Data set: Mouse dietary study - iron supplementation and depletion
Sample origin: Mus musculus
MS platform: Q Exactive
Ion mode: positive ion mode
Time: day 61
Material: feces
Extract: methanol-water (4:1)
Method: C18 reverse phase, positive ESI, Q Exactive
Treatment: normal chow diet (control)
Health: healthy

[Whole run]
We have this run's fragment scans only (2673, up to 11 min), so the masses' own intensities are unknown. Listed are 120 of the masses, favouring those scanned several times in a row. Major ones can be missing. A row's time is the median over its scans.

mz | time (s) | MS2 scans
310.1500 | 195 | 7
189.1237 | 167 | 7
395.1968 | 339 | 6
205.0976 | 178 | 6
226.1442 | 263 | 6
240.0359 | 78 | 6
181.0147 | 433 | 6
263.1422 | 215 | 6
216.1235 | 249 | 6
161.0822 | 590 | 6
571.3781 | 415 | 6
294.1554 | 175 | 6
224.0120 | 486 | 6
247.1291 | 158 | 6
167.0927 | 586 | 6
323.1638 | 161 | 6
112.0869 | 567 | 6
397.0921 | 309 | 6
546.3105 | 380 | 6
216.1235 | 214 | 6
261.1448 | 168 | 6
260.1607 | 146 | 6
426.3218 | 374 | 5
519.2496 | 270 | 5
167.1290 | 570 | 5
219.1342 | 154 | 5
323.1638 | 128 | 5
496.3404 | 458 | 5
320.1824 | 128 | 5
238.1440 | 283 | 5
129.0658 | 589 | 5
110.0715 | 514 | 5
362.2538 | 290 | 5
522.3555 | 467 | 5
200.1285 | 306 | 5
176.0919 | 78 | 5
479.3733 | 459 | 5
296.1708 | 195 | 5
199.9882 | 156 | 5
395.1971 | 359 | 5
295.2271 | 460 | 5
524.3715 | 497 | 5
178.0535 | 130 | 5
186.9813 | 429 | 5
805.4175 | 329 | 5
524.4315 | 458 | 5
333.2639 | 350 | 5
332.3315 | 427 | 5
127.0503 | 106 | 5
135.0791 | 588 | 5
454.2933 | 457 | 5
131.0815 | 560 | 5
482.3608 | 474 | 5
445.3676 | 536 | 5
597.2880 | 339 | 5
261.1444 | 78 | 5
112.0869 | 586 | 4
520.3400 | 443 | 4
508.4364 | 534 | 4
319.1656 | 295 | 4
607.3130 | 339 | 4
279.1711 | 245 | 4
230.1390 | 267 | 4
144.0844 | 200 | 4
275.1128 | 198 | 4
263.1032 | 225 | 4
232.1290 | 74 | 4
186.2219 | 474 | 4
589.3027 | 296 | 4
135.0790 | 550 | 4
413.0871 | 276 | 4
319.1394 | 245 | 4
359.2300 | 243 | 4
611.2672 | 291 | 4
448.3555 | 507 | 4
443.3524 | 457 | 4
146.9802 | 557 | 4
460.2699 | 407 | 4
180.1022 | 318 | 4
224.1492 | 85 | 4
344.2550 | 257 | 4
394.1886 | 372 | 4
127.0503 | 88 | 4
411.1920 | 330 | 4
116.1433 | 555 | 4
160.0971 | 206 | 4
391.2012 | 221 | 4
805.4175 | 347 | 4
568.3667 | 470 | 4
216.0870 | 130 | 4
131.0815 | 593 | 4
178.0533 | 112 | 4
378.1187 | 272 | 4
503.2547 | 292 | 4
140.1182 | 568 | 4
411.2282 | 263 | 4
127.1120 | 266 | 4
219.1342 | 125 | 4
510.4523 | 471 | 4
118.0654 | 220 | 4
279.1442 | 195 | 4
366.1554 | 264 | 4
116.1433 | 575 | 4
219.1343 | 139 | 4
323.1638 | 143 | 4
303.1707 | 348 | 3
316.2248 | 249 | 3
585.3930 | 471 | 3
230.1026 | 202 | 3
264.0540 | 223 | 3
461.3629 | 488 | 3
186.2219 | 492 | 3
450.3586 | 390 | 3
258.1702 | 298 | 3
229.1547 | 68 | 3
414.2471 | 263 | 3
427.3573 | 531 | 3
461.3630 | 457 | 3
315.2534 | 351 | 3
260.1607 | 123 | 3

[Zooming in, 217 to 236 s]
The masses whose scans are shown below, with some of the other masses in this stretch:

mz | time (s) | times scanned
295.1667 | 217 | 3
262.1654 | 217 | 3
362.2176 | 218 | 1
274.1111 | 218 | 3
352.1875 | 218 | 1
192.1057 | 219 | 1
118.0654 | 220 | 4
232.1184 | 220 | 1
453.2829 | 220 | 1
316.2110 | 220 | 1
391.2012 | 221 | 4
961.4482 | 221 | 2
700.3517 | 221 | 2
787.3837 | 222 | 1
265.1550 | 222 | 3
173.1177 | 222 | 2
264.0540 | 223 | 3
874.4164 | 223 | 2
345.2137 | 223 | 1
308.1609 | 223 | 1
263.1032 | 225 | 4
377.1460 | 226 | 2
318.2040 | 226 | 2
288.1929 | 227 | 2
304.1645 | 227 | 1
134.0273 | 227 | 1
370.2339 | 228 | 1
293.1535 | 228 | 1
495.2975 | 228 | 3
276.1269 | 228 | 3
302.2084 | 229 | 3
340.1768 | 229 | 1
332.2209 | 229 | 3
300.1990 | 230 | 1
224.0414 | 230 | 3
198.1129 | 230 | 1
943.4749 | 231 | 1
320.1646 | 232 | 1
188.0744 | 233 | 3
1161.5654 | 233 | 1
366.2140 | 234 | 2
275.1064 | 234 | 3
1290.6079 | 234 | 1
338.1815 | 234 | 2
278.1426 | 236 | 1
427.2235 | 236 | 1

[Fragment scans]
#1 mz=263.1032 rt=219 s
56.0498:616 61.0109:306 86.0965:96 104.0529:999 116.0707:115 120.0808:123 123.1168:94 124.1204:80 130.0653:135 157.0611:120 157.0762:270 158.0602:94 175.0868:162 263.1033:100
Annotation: C13H15N2O4+; most likely C13H14N2O4 as [M+H]+. No structure assigned. This scan alone may not settle the call.
Structure candidates for C13H14N2O4 [M+H]+, most likely first: CC(=O)N1C(C(=O)O)CC2(O)c3ccccc3NC12 (32%); 2-acetamido-3-(2-oxo-1,3-dihydroindol-3-yl)propanoic acid, CC(=O)NC(CC1C(=O)Nc2ccccc21)C(=O)O (13%); something else (55%)
Peaks: 263.1033: C13H15N2O4+ precursor; 175.0868: C10H11N2O+; 158.0602: C10H8NO+; 157.0762: C10H9N2+; 157.0611: C6H9N2O3+; 130.0653: C9H8N+; 120.0808: C8H10N+; 116.0707: C5H10NO2+; 56.0498: C3H6N+

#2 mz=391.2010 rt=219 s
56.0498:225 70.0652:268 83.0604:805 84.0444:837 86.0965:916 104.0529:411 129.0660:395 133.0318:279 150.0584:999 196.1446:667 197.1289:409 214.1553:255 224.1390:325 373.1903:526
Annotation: Tentatively Gln-Leu-Met, CSCCC(NC(=O)C(CC(C)C)NC(=O)C(N)CCC(N)=O)C(=O)O or a related isomer (C16H30N4O5S, [M+H]+). Class: Polypeptides.
Structure candidates for C16H30N4O5S [M+H]+, most likely first: Gln-Leu-Met, CSCCC(NC(=O)C(CC(C)C)NC(=O)C(N)CCC(N)=O)C(=O)O (18%); Gln-Ile-Met, CCC(C)C(NC(=O)C(N)CCC(N)=O)C(=O)NC(CCSC)C(=O)O (14%); something else (68%)
Peaks: 373.1903: C16H29N4O4S+; 224.1390: C11H18N3O2+; 214.1553: C10H20N3O2+; 197.1289: C10H17N2O2+; 196.1446: C10H18N3O+; 150.0584: C5H12NO2S+; 133.0318: C5H9O2S+; 129.0660: C5H9N2O2+; 104.0529: C4H10NS+; 86.0965: C5H12N+; 84.0444: C4H6NO+; 83.0604: C4H7N2+; 70.0652: C4H8N+; 56.0498: C3H6N+

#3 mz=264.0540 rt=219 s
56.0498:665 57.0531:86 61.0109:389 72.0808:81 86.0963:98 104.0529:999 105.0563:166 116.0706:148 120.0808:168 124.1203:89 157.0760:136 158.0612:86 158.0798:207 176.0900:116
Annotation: Best ion formula, uncertain: C9H14NO6S+. Class: Carboxylic acids and derivatives.
Peaks: 120.0808: C8H10N+; 116.0706: C5H10NO2+; 104.0529: C4H10NS+; 86.0963: C5H12N+; 72.0808: C4H10N+; 61.0109: C2H5S+; 56.0498: C3H6N+

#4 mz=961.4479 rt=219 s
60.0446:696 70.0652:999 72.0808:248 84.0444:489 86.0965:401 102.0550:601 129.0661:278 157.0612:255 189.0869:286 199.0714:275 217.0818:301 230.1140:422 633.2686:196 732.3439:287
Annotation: Tentatively CCC(C)C(NC(=O)C(CCC(=O)O)NC(=O)C(CCC(=O)O)NC(=O)C(CO)NC(=O)C(CO)NC(=O)C(N)CO)C(=O)NC(C(=O)N1CCCC1C(=O)NC(CC(N)=O)C(=O)O)C(C)C or a related isomer (C39H64N10O18, [M+H]+). Class: Carboxylic acids and derivatives.
Structure candidates for C39H64N10O18 [M+H]+, most likely first: CCC(C)C(NC(=O)C(CCC(=O)O)NC(=O)C(CCC(=O)O)NC(=O)C(CO)NC(=O)C(CO)NC(=O)C(N)CO)C(=O)NC(C(=O)N1CCCC1C(=O)NC(CC(N)=O)C(=O)O)C(C)C (12%); CC(C)CC(NC(=O)C(CCC(=O)O)NC(=O)C(CCC(=O)O)NC(=O)C(CO)NC(=O)C(CO)NC(=O)C(N)CO)C(=O)NC(C(=O)N1CCCC1C(=O)NC(CC(N)=O)C(=O)O)C(C)C (in silico) (3%); something else (85%)
Peaks: 217.0818: C8H13N2O5+; 199.0714: C8H11N2O4+; 189.0869: C7H13N2O4+; 157.0612: C6H9N2O3+; 129.0661: C5H9N2O2+; 102.0550: C4H8NO2+; 86.0965: C5H12N+; 84.0444: C4H6NO+; 72.0808: C4H10N+; 70.0652: C4H8N+; 60.0446: C2H6NO+

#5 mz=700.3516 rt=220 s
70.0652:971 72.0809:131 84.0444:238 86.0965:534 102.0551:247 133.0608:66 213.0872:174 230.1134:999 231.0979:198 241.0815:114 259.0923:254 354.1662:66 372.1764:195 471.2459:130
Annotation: Tentatively CCC(C)C(NC(=O)C(CCC(=O)O)NC(=O)C(N)CCC(=O)O)C(=O)NC(C(=O)N1CCCC1C(=O)NC(CC(N)=O)C(=O)O)C(C)C or a related isomer (C30H49N7O12, [M+H]+). Class: Carboxylic acids and derivatives.
Peaks: 471.2459: C21H35N4O8+; 259.0923: C10H15N2O6+; 241.0815: C10H13N2O5+; 231.0979: C9H15N2O5+; 230.1134: C9H16N3O4+; 213.0872: C9H13N2O4+; 133.0608: C4H9N2O3+; 102.0551: C4H8NO2+; 86.0965: C5H12N+; 84.0444: C4H6NO+; 72.0809: C4H10N+; 70.0652: C4H8N+

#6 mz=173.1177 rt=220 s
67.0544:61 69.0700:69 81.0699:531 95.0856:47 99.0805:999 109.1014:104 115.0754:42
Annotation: C9H17O3+; most likely C9H16O3 as [M+H]+. No structure assigned.
Peaks: 115.0754: C6H11O2+; 109.1014: C8H13+; 99.0805: C6H11O+; 95.0856: C7H11+; 81.0699: C6H9+; 69.0700: C5H9+; 67.0544: C5H7+

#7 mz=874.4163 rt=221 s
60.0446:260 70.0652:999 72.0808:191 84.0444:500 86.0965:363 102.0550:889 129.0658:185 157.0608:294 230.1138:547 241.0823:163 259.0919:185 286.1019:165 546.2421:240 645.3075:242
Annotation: C36H60N9O16+; most likely C36H59N9O16 as [M+H]+. No structure assigned. Class: Carboxylic acids and derivatives.
Peaks: 259.0919: C10H15N2O6+; 230.1138: C9H16N3O4+; 157.0608: C6H9N2O3+; 129.0658: C5H9N2O2+; 102.0550: C4H8NO2+; 86.0965: C5H12N+; 84.0444: C4H6NO+; 72.0808: C4H10N+; 70.0652: C4H8N+; 60.0446: C2H6NO+

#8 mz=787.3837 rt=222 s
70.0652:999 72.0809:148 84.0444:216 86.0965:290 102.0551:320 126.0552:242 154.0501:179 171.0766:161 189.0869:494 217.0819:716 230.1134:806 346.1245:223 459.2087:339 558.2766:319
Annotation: C33H55N8O14+; most likely C33H54N8O14 as [M+H]+. No structure assigned. Class: Carboxylic acids and derivatives.
Structure candidates for C33H54N8O14 [M+H]+, most likely first: CCC(C)C(NC(=O)C(CCC(=O)O)NC(=O)C(CCC(=O)O)NC(=O)C(N)CO)C(=O)NC(C(=O)N1CCCC1C(=O)NC(CC(N)=O)C(=O)O)C(C)C (in silico) (11%); something else (89%)
Peaks: 230.1134: C9H16N3O4+; 217.0819: C8H13N2O5+; 189.0869: C7H13N2O4+; 171.0766: C7H11N2O3+; 154.0501: C7H8NO3+; 126.0552: C6H8NO2+; 102.0551: C4H8NO2+; 86.0965: C5H12N+; 84.0444: C4H6NO+; 72.0809: C4H10N+; 70.0652: C4H8N+

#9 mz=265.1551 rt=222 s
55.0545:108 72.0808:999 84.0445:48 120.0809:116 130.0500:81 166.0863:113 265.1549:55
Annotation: Likely Valylphenylalanine, CC(C)C(N)C(=O)NC(Cc1ccccc1)C(=O)O or a close isomer (C14H20N2O3, [M+H]+). Class: Carboxylic acids and derivatives.
Peaks: 265.1549: C14H21N2O3+ precursor; 166.0863: C9H12NO2+; 130.0500: C5H8NO3+; 120.0809: C8H10N+; 84.0445: C4H6NO+; 72.0808: C4H10N+; 55.0545: C4H7+

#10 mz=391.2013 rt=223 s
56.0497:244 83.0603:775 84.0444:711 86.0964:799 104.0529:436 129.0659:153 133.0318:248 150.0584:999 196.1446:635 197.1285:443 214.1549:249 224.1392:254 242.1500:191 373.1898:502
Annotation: Tentatively Gln-Leu-Met, CSCCC(NC(=O)C(CC(C)C)NC(=O)C(N)CCC(N)=O)C(=O)O or a related isomer (C16H30N4O5S, [M+H]+). Class: Polypeptides.
Structure candidates for C16H30N4O5S [M+H]+, most likely first: Gln-Leu-Met, CSCCC(NC(=O)C(CC(C)C)NC(=O)C(N)CCC(N)=O)C(=O)O (17%); Gln-Ile-Met, CCC(C)C(NC(=O)C(N)CCC(N)=O)C(=O)NC(CCSC)C(=O)O (14%); something else (69%)
Peaks: 373.1898: C16H29N4O4S+; 242.1500: C11H20N3O3+; 224.1392: C11H18N3O2+; 214.1549: C10H20N3O2+; 197.1285: C10H17N2O2+; 196.1446: C10H18N3O+; 150.0584: C5H12NO2S+; 133.0318: C5H9O2S+; 129.0659: C5H9N2O2+; 104.0529: C4H10NS+; 86.0964: C5H12N+; 84.0444: C4H6NO+; 83.0603: C4H7N2+; 56.0497: C3H6N+

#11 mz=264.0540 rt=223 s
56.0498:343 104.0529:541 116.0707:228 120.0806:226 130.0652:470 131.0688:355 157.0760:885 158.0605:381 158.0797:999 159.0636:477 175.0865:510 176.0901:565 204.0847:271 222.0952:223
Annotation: By mass alone: 157.0760 C10H9N2+, 130.0652 C9H8N+, 120.0806 C8H10N+, 116.0707 C5H10NO2+, 56.0498 C3H6N+. Often a marker: 130.0652 (indole methylene), 120.0806 (phenylalanine immonium); isomers are possible. Formula: undetermined. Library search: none.

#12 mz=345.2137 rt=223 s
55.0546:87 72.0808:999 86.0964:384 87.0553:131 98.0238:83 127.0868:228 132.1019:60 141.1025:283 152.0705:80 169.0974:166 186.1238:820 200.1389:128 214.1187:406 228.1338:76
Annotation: C15H29N4O5+; most likely C15H28N4O5 as [M+H]+. No structure assigned.
Structure candidates for C15H28N4O5 [M+H]+, most likely first: Asn-Val-Ile, CCC(C)C(NC(=O)C(NC(=O)C(N)CC(N)=O)C(C)C)C(=O)O (11%); Asn-Val-Leu, CC(C)CC(NC(=O)C(NC(=O)C(N)CC(N)=O)C(C)C)C(=O)O (5%); something else (84%)
Peaks: 228.1338: C10H18N3O3+; 214.1187: C9H16N3O3+; 200.1389: C9H18N3O2+; 186.1238: C8H16N3O2+; 169.0974: C8H13N2O2+; 152.0705: C8H10NO2+; 141.1025: C7H13N2O+; 132.1019: C6H14NO2+; 127.0868: C6H11N2O+; 98.0238: C4H4NO2+; 87.0553: C3H7N2O+; 86.0964: C5H12N+; 72.0808: C4H10N+; 55.0546: C4H7+

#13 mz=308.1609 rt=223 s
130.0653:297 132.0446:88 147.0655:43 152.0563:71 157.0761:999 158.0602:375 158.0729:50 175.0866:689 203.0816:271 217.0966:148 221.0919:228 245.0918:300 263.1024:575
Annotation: C15H22N3O4+ fits the precursor's mass; [M+H]+ of C15H21N3O4. Structure not assigned.
Peaks: 263.1024: C13H15N2O4+; 245.0918: C13H13N2O3+; 221.0919: C11H13N2O3+; 217.0966: C12H13N2O2+; 203.0816: C11H11N2O2+; 175.0866: C10H11N2O+; 158.0602: C10H8NO+; 157.0761: C10H9N2+; 147.0655: C6H11O4+; 132.0446: C8H6NO+; 130.0653: C9H8N+

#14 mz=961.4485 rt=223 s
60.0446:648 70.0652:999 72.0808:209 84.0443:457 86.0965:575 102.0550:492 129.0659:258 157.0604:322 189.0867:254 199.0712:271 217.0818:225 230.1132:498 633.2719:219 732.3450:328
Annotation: Tentatively CCC(C)C(NC(=O)C(CCC(=O)O)NC(=O)C(CCC(=O)O)NC(=O)C(CO)NC(=O)C(CO)NC(=O)C(N)CO)C(=O)NC(C(=O)N1CCCC1C(=O)NC(CC(N)=O)C(=O)O)C(C)C or a related isomer (C39H64N10O18, [M+H]+). Class: Carboxylic acids and derivatives.
Structure candidates for C39H64N10O18 [M+H]+, most likely first: CCC(C)C(NC(=O)C(CCC(=O)O)NC(=O)C(CCC(=O)O)NC(=O)C(CO)NC(=O)C(CO)NC(=O)C(N)CO)C(=O)NC(C(=O)N1CCCC1C(=O)NC(CC(N)=O)C(=O)O)C(C)C (12%); CC(C)CC(NC(=O)C(CCC(=O)O)NC(=O)C(CCC(=O)O)NC(=O)C(CO)NC(=O)C(CO)NC(=O)C(N)CO)C(=O)NC(C(=O)N1CCCC1C(=O)NC(CC(N)=O)C(=O)O)C(C)C (in silico) (3%); something else (85%)
Peaks: 230.1132: C9H16N3O4+; 217.0818: C8H13N2O5+; 199.0712: C8H11N2O4+; 189.0867: C7H13N2O4+; 157.0604: C6H9N2O3+; 129.0659: C5H9N2O2+; 102.0550: C4H8NO2+; 86.0965: C5H12N+; 84.0443: C4H6NO+; 72.0808: C4H10N+; 70.0652: C4H8N+; 60.0446: C2H6NO+

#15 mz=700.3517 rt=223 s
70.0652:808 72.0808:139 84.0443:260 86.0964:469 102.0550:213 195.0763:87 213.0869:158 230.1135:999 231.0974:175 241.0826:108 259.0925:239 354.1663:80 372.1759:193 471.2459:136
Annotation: Tentatively CCC(C)C(NC(=O)C(CCC(=O)O)NC(=O)C(N)CCC(=O)O)C(=O)NC(C(=O)N1CCCC1C(=O)NC(CC(N)=O)C(=O)O)C(C)C or a related isomer (C30H49N7O12, [M+H]+). Class: Carboxylic acids and derivatives.
Peaks: 471.2459: C21H35N4O8+; 259.0925: C10H15N2O6+; 231.0974: C9H15N2O5+; 230.1135: C9H16N3O4+; 213.0869: C9H13N2O4+; 195.0763: C9H11N2O3+; 102.0550: C4H8NO2+; 86.0964: C5H12N+; 84.0443: C4H6NO+; 72.0808: C4H10N+; 70.0652: C4H8N+

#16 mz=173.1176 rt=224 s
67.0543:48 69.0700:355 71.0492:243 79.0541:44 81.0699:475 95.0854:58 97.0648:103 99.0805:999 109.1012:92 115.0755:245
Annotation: C9H17O3+; most likely C9H16O3 as [M+H]+. No structure assigned.
Peaks: 115.0755: C6H11O2+; 109.1012: C8H13+; 99.0805: C6H11O+; 97.0648: C6H9O+; 95.0854: C7H11+; 81.0699: C6H9+; 79.0541: C6H7+; 71.0492: C4H7O+; 69.0700: C5H9+; 67.0543: C5H7+

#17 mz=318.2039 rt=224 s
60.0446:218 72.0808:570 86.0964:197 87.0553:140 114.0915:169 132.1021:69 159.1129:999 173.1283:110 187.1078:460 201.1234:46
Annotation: C14H28N3O5+; most likely C14H27N3O5 as [M+H]+. No structure assigned. Class: Carboxylic acids and derivatives.
Structure candidates for C14H27N3O5 [M+H]+, most likely first: Ser-Val-Leu, CC(C)CC(NC(=O)C(NC(=O)C(N)CO)C(C)C)C(=O)O (15%); Ser-Val-Ile, CCC(C)C(NC(=O)C(NC(=O)C(N)CO)C(C)C)C(=O)O (12%); something else (73%)
Peaks: 201.1234: C9H17N2O3+; 187.1078: C8H15N2O3+; 173.1283: C8H17N2O2+; 159.1129: C7H15N2O2+; 132.1021: C6H14NO2+; 114.0915: C6H12NO+; 87.0553: C3H7N2O+; 86.0964: C5H12N+; 72.0808: C4H10N+; 60.0446: C2H6NO+

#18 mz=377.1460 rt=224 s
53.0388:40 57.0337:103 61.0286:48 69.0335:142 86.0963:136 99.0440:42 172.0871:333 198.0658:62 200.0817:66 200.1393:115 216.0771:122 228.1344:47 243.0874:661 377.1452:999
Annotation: Formula C17H20N4O6, ion [M+H]+. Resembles Riboflavin (OC(Cn1c2nc(=O)[nH]c(=O)c-2nc2cc(C)c(C)cc21)C(O)C(O)CO) but not peak for peak; possibly an isomer. (Pteridines and derivatives).
Peaks: 377.1452: C17H21N4O6+ precursor; 243.0874: C12H11N4O2+; 216.0771: C11H10N3O2+; 200.0817: C11H10N3O+; 198.0658: C11H8N3O+; 172.0871: C10H10N3+; 99.0440: C5H7O2+; 69.0335: C4H5O+; 61.0286: C2H5O2+; 57.0337: C3H5O+; 53.0388: C4H5+

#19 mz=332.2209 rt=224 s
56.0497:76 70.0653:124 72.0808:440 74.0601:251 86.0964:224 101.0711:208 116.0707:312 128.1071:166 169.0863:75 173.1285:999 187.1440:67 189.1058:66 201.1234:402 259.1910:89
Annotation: By mass alone: 169.0863 C9H13O3+, 128.1071 C7H14NO+, 116.0707 C5H10NO2+, 101.0711 C4H9N2O+, 86.0964 C5H12N+, 74.0601 C3H8NO+, 72.0808 C4H10N+, 70.0653 C4H8N+, 56.0497 C3H6N+. Often a marker: 86.0964 (leucine or isoleucine immonium); isomers are possible. Formula: undetermined. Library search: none.

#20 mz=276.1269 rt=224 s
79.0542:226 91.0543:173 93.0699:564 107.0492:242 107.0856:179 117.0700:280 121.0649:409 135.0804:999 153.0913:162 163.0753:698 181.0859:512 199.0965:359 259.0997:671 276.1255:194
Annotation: Composition C12H22NO4S+; not identified further.
Peaks: 276.1255: C12H22NO4S+ precursor; 259.0997: C12H19O4S+; 199.0965: C10H15O4+; 181.0859: C10H13O3+; 163.0753: C10H11O2+; 153.0913: C9H13O2+; 135.0804: C9H11O+; 121.0649: C8H9O+; 117.0700: C9H9+; 107.0856: C8H11+; 107.0492: C7H7O+; 93.0699: C7H9+; 91.0543: C7H7+; 79.0542: C6H7+

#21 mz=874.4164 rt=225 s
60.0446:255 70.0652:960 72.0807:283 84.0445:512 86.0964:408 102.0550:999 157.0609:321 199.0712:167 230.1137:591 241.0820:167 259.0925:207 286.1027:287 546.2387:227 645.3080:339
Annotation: C36H60N9O16+; most likely C36H59N9O16 as [M+H]+. No structure assigned. Class: Carboxylic acids and derivatives.
Peaks: 286.1027: C11H16N3O6+; 259.0925: C10H15N2O6+; 241.0820: C10H13N2O5+; 230.1137: C9H16N3O4+; 199.0712: C8H11N2O4+; 157.0609: C6H9N2O3+; 102.0550: C4H8NO2+; 86.0964: C5H12N+; 84.0445: C4H6NO+; 72.0807: C4H10N+; 70.0652: C4H8N+; 60.0446: C2H6NO+

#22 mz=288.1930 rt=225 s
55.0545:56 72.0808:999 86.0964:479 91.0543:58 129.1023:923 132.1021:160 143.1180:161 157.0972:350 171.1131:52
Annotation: C13H26N3O4+; most likely C13H25N3O4 as [M+H]+. No structure assigned. Class: Carboxylic acids and derivatives.
Structure candidates for C13H25N3O4 [M+H]+, most likely first: Gly-Val-Leu, CC(C)CC(NC(=O)C(NC(=O)CN)C(C)C)C(=O)O (32%); Gly-Val-Ile, CCC(C)C(NC(=O)C(NC(=O)CN)C(C)C)C(=O)O (7%); something else (61%)
Peaks: 171.1131: C8H15N2O2+; 157.0972: C7H13N2O2+; 143.1180: C7H15N2O+; 132.1021: C6H14NO2+; 129.1023: C6H13N2O+; 91.0543: C7H7+; 86.0964: C5H12N+; 72.0808: C4H10N+; 55.0545: C4H7+

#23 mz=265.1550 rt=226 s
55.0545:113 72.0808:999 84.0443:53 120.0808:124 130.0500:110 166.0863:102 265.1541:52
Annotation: Likely Valylphenylalanine, CC(C)C(N)C(=O)NC(Cc1ccccc1)C(=O)O or a close isomer (C14H20N2O3, [M+H]+). Class: Carboxylic acids and derivatives.
Peaks: 265.1541: C14H21N2O3+ precursor; 166.0863: C9H12NO2+; 130.0500: C5H8NO3+; 120.0808: C8H10N+; 84.0443: C4H6NO+; 72.0808: C4H10N+; 55.0545: C4H7+

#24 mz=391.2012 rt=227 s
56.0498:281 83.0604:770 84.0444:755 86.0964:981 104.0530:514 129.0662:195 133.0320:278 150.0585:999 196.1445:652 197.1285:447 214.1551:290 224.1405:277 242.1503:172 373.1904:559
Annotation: Tentatively Gln-Leu-Met, CSCCC(NC(=O)C(CC(C)C)NC(=O)C(N)CCC(N)=O)C(=O)O or a related isomer (C16H30N4O5S, [M+H]+). Class: Polypeptides.
Structure candidates for C16H30N4O5S [M+H]+, most likely first: Gln-Leu-Met, CSCCC(NC(=O)C(CC(C)C)NC(=O)C(N)CCC(N)=O)C(=O)O (17%); Gln-Ile-Met, CCC(C)C(NC(=O)C(N)CCC(N)=O)C(=O)NC(CCSC)C(=O)O (14%); something else (69%)
Peaks: 373.1904: C16H29N4O4S+; 242.1503: C11H20N3O3+; 224.1405: C13H20O3+•; 214.1551: C10H20N3O2+; 197.1285: C10H17N2O2+; 196.1445: C10H18N3O+; 150.0585: C5H12NO2S+; 133.0320: C5H9O2S+; 129.0662: C5H9N2O2+; 104.0530: C4H10NS+; 86.0964: C5H12N+; 84.0444: C4H6NO+; 83.0604: C4H7N2+; 56.0498: C3H6N+

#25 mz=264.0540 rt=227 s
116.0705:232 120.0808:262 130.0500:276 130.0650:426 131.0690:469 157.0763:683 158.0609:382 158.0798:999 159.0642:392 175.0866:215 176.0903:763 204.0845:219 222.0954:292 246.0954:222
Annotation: By mass alone: 157.0763 C10H9N2+, 130.0650 C9H8N+, 130.0500 C5H8NO3+, 120.0808 C8H10N+, 116.0705 C5H10NO2+. Often a marker: 130.0650 (indole methylene), 120.0808 (phenylalanine immonium); isomers are possible. Formula: undetermined. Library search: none.

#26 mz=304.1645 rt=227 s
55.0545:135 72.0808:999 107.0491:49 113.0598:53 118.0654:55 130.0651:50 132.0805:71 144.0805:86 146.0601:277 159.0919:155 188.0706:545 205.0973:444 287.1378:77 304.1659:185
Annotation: C16H21N3O3, [M+H]+: Val-trp or an isomer (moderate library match). CC(C)C(N)C(=O)NC(Cc1c[nH]c2ccccc12)C(=O)O. Compound class: Organic acids and derivatives / Carboxylic acids and derivatives.
Peaks: 304.1659: C16H22N3O3+ precursor; 205.0973: C11H13N2O2+; 188.0706: C11H10NO2+; 159.0919: C10H11N2+; 146.0601: C9H8NO+; 144.0805: C10H10N+; 132.0805: C9H10N+; 130.0651: C9H8N+; 72.0808: C4H10N+; 55.0545: C4H7+

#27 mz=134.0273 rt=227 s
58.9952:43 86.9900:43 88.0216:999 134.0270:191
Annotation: [M+H]+, C4H7NO2S, O=C(O)C1CSCN1, Thiazolidine-4-carboxylic acid [level 2]. Compound class: Organic acids and derivatives > Carboxylic acids and derivatives.
Peaks: 134.0270: C4H8NO2S+ precursor; 88.0216: C3H6NS+; 86.9900: C3H3OS+; 58.9952: C2H3S+

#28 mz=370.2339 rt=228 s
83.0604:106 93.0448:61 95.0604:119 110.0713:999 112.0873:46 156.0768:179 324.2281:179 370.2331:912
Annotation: Best ion formula, uncertain: C18H32N3O5+. Class: Carboxylic acids and derivatives.
Peaks: 370.2331: C18H32N3O5+ precursor; 324.2281: C17H30N3O3+; 156.0768: C6H10N3O2+; 112.0873: C5H10N3+; 110.0713: C5H8N3+; 95.0604: C5H7N2+; 93.0448: C5H5N2+; 83.0604: C4H7N2+

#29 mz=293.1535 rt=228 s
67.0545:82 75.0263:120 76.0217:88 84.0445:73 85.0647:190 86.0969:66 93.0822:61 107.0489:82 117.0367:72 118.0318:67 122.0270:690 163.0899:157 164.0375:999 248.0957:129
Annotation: Composition C12H25N2O4S+; not identified further. Another ion of the same compound would help confirm this.
Peaks: 248.0957: C10H18NO4S+; 164.0375: C5H10NO3S+; 163.0899: C6H15N2OS+; 122.0270: C3H8NO2S+; 118.0318: C4H8NOS+; 117.0367: C5H9OS+; 107.0489: C7H7O+; 86.0969: C5H12N+; 85.0647: C5H9O+; 84.0445: C4H6NO+; 76.0217: C2H6NS+; 75.0263: C3H7S+; 67.0545: C5H7+

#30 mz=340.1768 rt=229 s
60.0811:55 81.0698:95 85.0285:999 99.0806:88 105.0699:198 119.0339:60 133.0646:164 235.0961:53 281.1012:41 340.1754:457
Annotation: Composition C17H26NO6+; not identified further. Class: Fatty Acyls.
Peaks: 340.1754: C17H26NO6+ precursor; 281.1012: C14H17O6+; 235.0961: C13H15O4+; 133.0646: C9H9O+; 119.0339: C4H7O4+; 105.0699: C8H9+; 99.0806: C6H11O+; 85.0285: C4H5O2+; 81.0698: C6H9+; 60.0811: C3H10N+

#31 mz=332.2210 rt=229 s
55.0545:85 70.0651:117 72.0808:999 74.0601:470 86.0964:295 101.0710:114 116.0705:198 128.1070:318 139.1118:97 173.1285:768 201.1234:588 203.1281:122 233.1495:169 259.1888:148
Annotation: By mass alone: 139.1118 C9H15O+, 128.1070 C7H14NO+, 116.0705 C5H10NO2+, 101.0710 C4H9N2O+, 86.0964 C5H12N+, 74.0601 C3H8NO+, 72.0808 C4H10N+, 70.0651 C4H8N+, 55.0545 C4H7+. Often a marker: 86.0964 (leucine or isoleucine immonium); isomers are possible. Formula: undetermined. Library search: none.

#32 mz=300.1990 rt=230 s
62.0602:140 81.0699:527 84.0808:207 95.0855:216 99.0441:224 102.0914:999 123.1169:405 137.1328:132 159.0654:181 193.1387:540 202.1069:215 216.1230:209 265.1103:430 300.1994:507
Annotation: By mass alone: 137.1328 C10H17+, 123.1169 C9H15+, 102.0914 C5H12NO+, 99.0441 C5H7O2+, 95.0855 C7H11+, 84.0808 C5H10N+, 81.0699 C6H9+, 62.0602 C2H8NO+. Often a marker: 84.0808 (lysine or pipecolate immonium); isomers are possible. Formula: undetermined. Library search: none.

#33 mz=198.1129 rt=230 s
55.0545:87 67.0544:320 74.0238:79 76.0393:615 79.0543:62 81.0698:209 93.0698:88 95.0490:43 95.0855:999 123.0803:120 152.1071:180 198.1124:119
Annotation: Composition C10H16NO3+; not identified further. Class: Carboxylic acids and derivatives.
Peaks: 198.1124: C10H16NO3+ precursor; 152.1071: C9H14NO+; 123.0803: C8H11O+; 95.0855: C7H11+; 95.0490: C6H7O+; 93.0698: C7H9+; 81.0698: C6H9+; 79.0543: C6H7+; 76.0393: C2H6NO2+; 74.0238: C2H4NO2+; 67.0544: C5H7+; 55.0545: C4H7+

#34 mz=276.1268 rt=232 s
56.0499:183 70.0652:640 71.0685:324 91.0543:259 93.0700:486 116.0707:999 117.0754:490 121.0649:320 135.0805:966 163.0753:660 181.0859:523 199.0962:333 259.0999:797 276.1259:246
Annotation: Composition C12H22NO4S+; not identified further. This scan alone may not settle the call.
Peaks: 276.1259: C12H22NO4S+ precursor; 259.0999: C12H19O4S+; 199.0962: C10H15O4+; 181.0859: C10H13O3+; 163.0753: C10H11O2+; 135.0805: C9H11O+; 121.0649: C8H9O+; 93.0700: C7H9+; 91.0543: C7H7+

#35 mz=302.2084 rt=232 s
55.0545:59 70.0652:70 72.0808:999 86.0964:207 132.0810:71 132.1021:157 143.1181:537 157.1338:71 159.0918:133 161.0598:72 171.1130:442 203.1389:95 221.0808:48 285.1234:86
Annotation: C14H28N3O4+; most likely C14H27N3O4 as [M+H]+. No structure assigned.
Structure candidates for C14H27N3O4 [M+H]+, most likely first: Ala-Val-Ile, CCC(C)C(NC(=O)C(NC(=O)C(C)N)C(C)C)C(=O)O (17%); Ala-Val-Leu, CC(C)CC(NC(=O)C(NC(=O)C(C)N)C(C)C)C(=O)O (12%); something else (71%)
Peaks: 203.1389: C9H19N2O3+; 171.1130: C8H15N2O2+; 161.0598: C10H9O2+; 159.0918: C10H11N2+; 157.1338: C8H17N2O+; 143.1181: C7H15N2O+; 132.1021: C6H14NO2+; 132.0810: C9H10N+; 86.0964: C5H12N+; 72.0808: C4H10N+; 70.0652: C4H8N+; 55.0545: C4H7+

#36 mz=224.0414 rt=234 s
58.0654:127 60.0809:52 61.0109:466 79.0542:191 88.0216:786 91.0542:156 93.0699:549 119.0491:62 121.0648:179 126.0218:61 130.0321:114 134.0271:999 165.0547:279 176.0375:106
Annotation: C7H14NO3S2+; most likely C7H13NO3S2 as [M+H]+. No structure assigned. Class: Carboxylic acids and derivatives.
Structure candidates for C7H13NO3S2 [M+H]+, most likely first: 2-acetamido-3-(methylsulfanylmethylsulfanyl)propanoic acid, CSCSCC(NC(C)=O)C(=O)O (40%); 2-acetamido-4-(methyldisulfanyl)butanoic acid, CSSCCC(NC(C)=O)C(=O)O (4%); something else (56%)
Peaks: 176.0375: C6H10NO3S+; 134.0271: C4H8NO2S+; 130.0321: C5H8NOS+; 126.0218: C2H8NO3S+; 93.0699: C7H9+; 91.0542: C7H7+; 88.0216: C3H6NS+; 79.0542: C6H7+; 61.0109: C2H5S+; 60.0809: C3H10N+; 58.0654: C3H8N+

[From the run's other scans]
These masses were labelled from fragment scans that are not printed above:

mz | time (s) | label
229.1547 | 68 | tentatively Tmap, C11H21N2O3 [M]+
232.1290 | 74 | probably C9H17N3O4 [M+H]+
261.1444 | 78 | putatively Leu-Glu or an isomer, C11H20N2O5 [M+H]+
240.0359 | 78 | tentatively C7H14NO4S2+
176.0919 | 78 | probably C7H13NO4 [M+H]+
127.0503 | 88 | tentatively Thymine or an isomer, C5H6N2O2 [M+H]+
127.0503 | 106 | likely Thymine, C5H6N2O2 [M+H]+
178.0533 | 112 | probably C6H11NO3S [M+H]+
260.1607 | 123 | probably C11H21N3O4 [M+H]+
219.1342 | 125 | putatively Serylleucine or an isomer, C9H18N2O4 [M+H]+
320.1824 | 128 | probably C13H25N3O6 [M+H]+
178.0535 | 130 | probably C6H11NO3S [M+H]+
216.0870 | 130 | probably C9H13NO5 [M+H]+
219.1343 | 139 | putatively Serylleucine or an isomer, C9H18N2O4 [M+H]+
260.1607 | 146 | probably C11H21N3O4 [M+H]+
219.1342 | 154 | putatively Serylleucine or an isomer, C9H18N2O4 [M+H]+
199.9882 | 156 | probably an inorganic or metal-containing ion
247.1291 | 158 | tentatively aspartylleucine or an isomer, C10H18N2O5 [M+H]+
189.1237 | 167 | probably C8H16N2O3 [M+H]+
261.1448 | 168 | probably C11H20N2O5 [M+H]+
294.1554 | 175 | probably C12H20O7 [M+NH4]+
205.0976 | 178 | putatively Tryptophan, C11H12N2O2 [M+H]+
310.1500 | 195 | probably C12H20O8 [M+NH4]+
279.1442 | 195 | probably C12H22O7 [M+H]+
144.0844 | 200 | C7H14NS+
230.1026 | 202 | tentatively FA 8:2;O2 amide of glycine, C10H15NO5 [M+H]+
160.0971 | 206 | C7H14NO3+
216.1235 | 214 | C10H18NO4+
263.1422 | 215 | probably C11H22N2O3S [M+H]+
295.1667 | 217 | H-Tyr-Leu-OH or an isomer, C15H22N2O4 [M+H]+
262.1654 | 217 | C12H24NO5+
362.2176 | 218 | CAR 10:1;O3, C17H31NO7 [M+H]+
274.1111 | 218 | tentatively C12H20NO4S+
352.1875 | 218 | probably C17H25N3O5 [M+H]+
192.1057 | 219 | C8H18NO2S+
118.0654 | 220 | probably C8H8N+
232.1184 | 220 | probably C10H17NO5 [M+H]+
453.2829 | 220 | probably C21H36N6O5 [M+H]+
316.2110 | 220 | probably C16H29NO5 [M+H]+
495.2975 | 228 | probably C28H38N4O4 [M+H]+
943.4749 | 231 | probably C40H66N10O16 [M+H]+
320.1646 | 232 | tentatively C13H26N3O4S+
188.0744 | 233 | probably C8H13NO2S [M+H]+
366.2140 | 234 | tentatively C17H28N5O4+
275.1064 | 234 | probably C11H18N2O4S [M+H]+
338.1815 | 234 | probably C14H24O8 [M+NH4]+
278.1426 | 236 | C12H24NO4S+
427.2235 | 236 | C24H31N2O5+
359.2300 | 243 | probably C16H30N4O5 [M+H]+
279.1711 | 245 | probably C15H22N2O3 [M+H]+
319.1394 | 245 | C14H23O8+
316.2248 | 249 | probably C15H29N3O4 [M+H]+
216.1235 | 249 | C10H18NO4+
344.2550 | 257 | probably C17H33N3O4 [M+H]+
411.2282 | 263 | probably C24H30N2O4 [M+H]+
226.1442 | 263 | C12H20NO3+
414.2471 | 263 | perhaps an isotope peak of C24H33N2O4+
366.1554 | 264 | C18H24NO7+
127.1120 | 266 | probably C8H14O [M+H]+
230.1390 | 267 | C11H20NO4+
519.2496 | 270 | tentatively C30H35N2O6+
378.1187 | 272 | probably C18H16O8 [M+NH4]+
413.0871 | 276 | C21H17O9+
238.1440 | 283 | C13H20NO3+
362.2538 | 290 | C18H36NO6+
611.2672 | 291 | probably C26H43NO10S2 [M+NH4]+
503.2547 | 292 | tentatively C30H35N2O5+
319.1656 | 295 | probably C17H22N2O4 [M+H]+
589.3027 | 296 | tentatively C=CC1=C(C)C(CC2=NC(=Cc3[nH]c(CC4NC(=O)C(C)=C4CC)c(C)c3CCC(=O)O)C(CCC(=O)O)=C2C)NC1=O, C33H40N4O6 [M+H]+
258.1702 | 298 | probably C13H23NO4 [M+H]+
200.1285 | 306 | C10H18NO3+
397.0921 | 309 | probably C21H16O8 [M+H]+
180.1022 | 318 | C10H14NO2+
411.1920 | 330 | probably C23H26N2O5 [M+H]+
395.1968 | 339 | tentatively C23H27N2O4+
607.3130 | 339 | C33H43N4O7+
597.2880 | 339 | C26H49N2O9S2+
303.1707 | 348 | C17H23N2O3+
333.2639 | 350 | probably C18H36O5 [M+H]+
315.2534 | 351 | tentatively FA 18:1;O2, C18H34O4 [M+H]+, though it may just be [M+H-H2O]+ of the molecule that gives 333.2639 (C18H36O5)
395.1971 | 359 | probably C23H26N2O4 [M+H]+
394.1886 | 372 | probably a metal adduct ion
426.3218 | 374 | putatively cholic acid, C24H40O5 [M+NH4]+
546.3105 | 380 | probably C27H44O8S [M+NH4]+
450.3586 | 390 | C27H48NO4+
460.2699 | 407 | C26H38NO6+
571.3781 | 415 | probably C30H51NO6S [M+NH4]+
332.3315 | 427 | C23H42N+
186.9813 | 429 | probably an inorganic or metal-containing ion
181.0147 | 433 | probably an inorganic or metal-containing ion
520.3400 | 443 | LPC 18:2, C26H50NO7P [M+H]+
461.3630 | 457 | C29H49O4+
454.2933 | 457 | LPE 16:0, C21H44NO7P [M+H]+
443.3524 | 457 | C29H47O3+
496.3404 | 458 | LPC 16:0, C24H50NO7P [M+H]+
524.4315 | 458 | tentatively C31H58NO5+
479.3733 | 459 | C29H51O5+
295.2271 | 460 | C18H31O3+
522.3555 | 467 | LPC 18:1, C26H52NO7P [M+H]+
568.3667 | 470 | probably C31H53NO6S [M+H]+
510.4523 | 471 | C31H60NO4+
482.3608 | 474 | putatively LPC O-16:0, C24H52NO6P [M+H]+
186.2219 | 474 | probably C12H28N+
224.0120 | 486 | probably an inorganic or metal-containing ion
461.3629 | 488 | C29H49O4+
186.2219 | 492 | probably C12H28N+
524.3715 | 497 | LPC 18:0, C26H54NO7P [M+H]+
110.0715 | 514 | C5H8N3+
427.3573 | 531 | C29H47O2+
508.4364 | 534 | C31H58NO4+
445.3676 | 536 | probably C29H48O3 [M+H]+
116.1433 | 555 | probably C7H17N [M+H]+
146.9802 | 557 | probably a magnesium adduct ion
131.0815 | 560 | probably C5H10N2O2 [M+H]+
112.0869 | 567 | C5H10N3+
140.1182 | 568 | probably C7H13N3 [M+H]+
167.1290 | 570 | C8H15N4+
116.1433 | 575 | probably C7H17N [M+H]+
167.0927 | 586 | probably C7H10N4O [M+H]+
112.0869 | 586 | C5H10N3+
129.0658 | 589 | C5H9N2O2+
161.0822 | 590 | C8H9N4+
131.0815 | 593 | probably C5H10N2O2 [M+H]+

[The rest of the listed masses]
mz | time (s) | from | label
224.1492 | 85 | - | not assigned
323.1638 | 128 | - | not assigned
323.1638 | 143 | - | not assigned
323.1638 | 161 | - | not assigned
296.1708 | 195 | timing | probably [M+NH4]+ of the molecule that gives 279.1442 (C12H22O7)
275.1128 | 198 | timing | probably [M+H-H2O]+ of the molecule that gives 310.1500 (C12H20O8)
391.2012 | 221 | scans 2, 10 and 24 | tentatively Gln-Leu-Met or an isomer, C16H30N4O5S [M+H]+
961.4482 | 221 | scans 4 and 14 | tentatively CCC(C)C(NC(=O)C(CCC(=O)O)NC(=O)C(CCC(=O)O)NC(=O)C(CO)NC(=O)C(CO)NC(=O)C(N)CO)C(=O)NC(C(=O)N1CCCC1C(=O)NC(CC(N)=O)C(=O)O)C(C)C or an isomer, C39H64N10O18 [M+H]+
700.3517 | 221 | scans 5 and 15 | tentatively CCC(C)C(NC(=O)C(CCC(=O)O)NC(=O)C(N)CCC(=O)O)C(=O)NC(C(=O)N1CCCC1C(=O)NC(CC(N)=O)C(=O)O)C(C)C or an isomer, C30H49N7O12 [M+H]+
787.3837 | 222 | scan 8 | probably C33H54N8O14 [M+H]+
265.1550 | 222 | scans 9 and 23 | likely Valylphenylalanine or an isomer, C14H20N2O3 [M+H]+
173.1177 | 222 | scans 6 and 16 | probably C9H16O3 [M+H]+
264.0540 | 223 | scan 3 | tentatively C9H14NO6S+
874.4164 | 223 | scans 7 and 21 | probably C36H59N9O16 [M+H]+
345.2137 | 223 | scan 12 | probably C15H28N4O5 [M+H]+
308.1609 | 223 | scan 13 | probably C15H21N3O4 [M+H]+
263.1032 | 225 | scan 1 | probably C13H14N2O4 [M+H]+
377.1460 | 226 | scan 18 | tentatively Riboflavin or an isomer, C17H20N4O6 [M+H]+
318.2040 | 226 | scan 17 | probably C14H27N3O5 [M+H]+
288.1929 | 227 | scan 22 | probably C13H25N3O4 [M+H]+
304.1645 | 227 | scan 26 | tentatively Val-trp or an isomer, C16H21N3O3 [M+H]+
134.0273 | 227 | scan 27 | putatively Thiazolidine-4-carboxylic acid, C4H7NO2S [M+H]+
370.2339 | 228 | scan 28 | tentatively C18H32N3O5+
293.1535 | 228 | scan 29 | probably C12H25N2O4S+
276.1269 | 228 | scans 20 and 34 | C12H22NO4S+
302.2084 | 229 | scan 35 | probably C14H27N3O4 [M+H]+
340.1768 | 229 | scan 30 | C17H26NO6+
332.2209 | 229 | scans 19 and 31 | not assigned
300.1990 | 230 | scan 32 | not assigned
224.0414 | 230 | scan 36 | probably C7H13NO3S2 [M+H]+
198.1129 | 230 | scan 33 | C10H16NO3+
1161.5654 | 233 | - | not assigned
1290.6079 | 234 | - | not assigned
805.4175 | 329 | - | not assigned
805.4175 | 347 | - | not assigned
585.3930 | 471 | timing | probably [M+NH4]+ of the molecule that gives 568.3667 (C31H53NO6S)
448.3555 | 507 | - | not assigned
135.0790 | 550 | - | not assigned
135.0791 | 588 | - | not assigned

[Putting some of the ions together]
- At 195 s, 2 masses probably come from one molecule, C12H20O8: 310.1500 [M+NH4]+ and 275.1128 [M+H-H2O]+.
- At 195 s, 2 masses probably come from one molecule, C12H22O7: 279.1442 [M+H]+ and 296.1708 [M+NH4]+.
- At 470 s, 2 masses probably come from one molecule, C31H53NO6S: 568.3667 [M+H]+ and 585.3930 [M+NH4]+.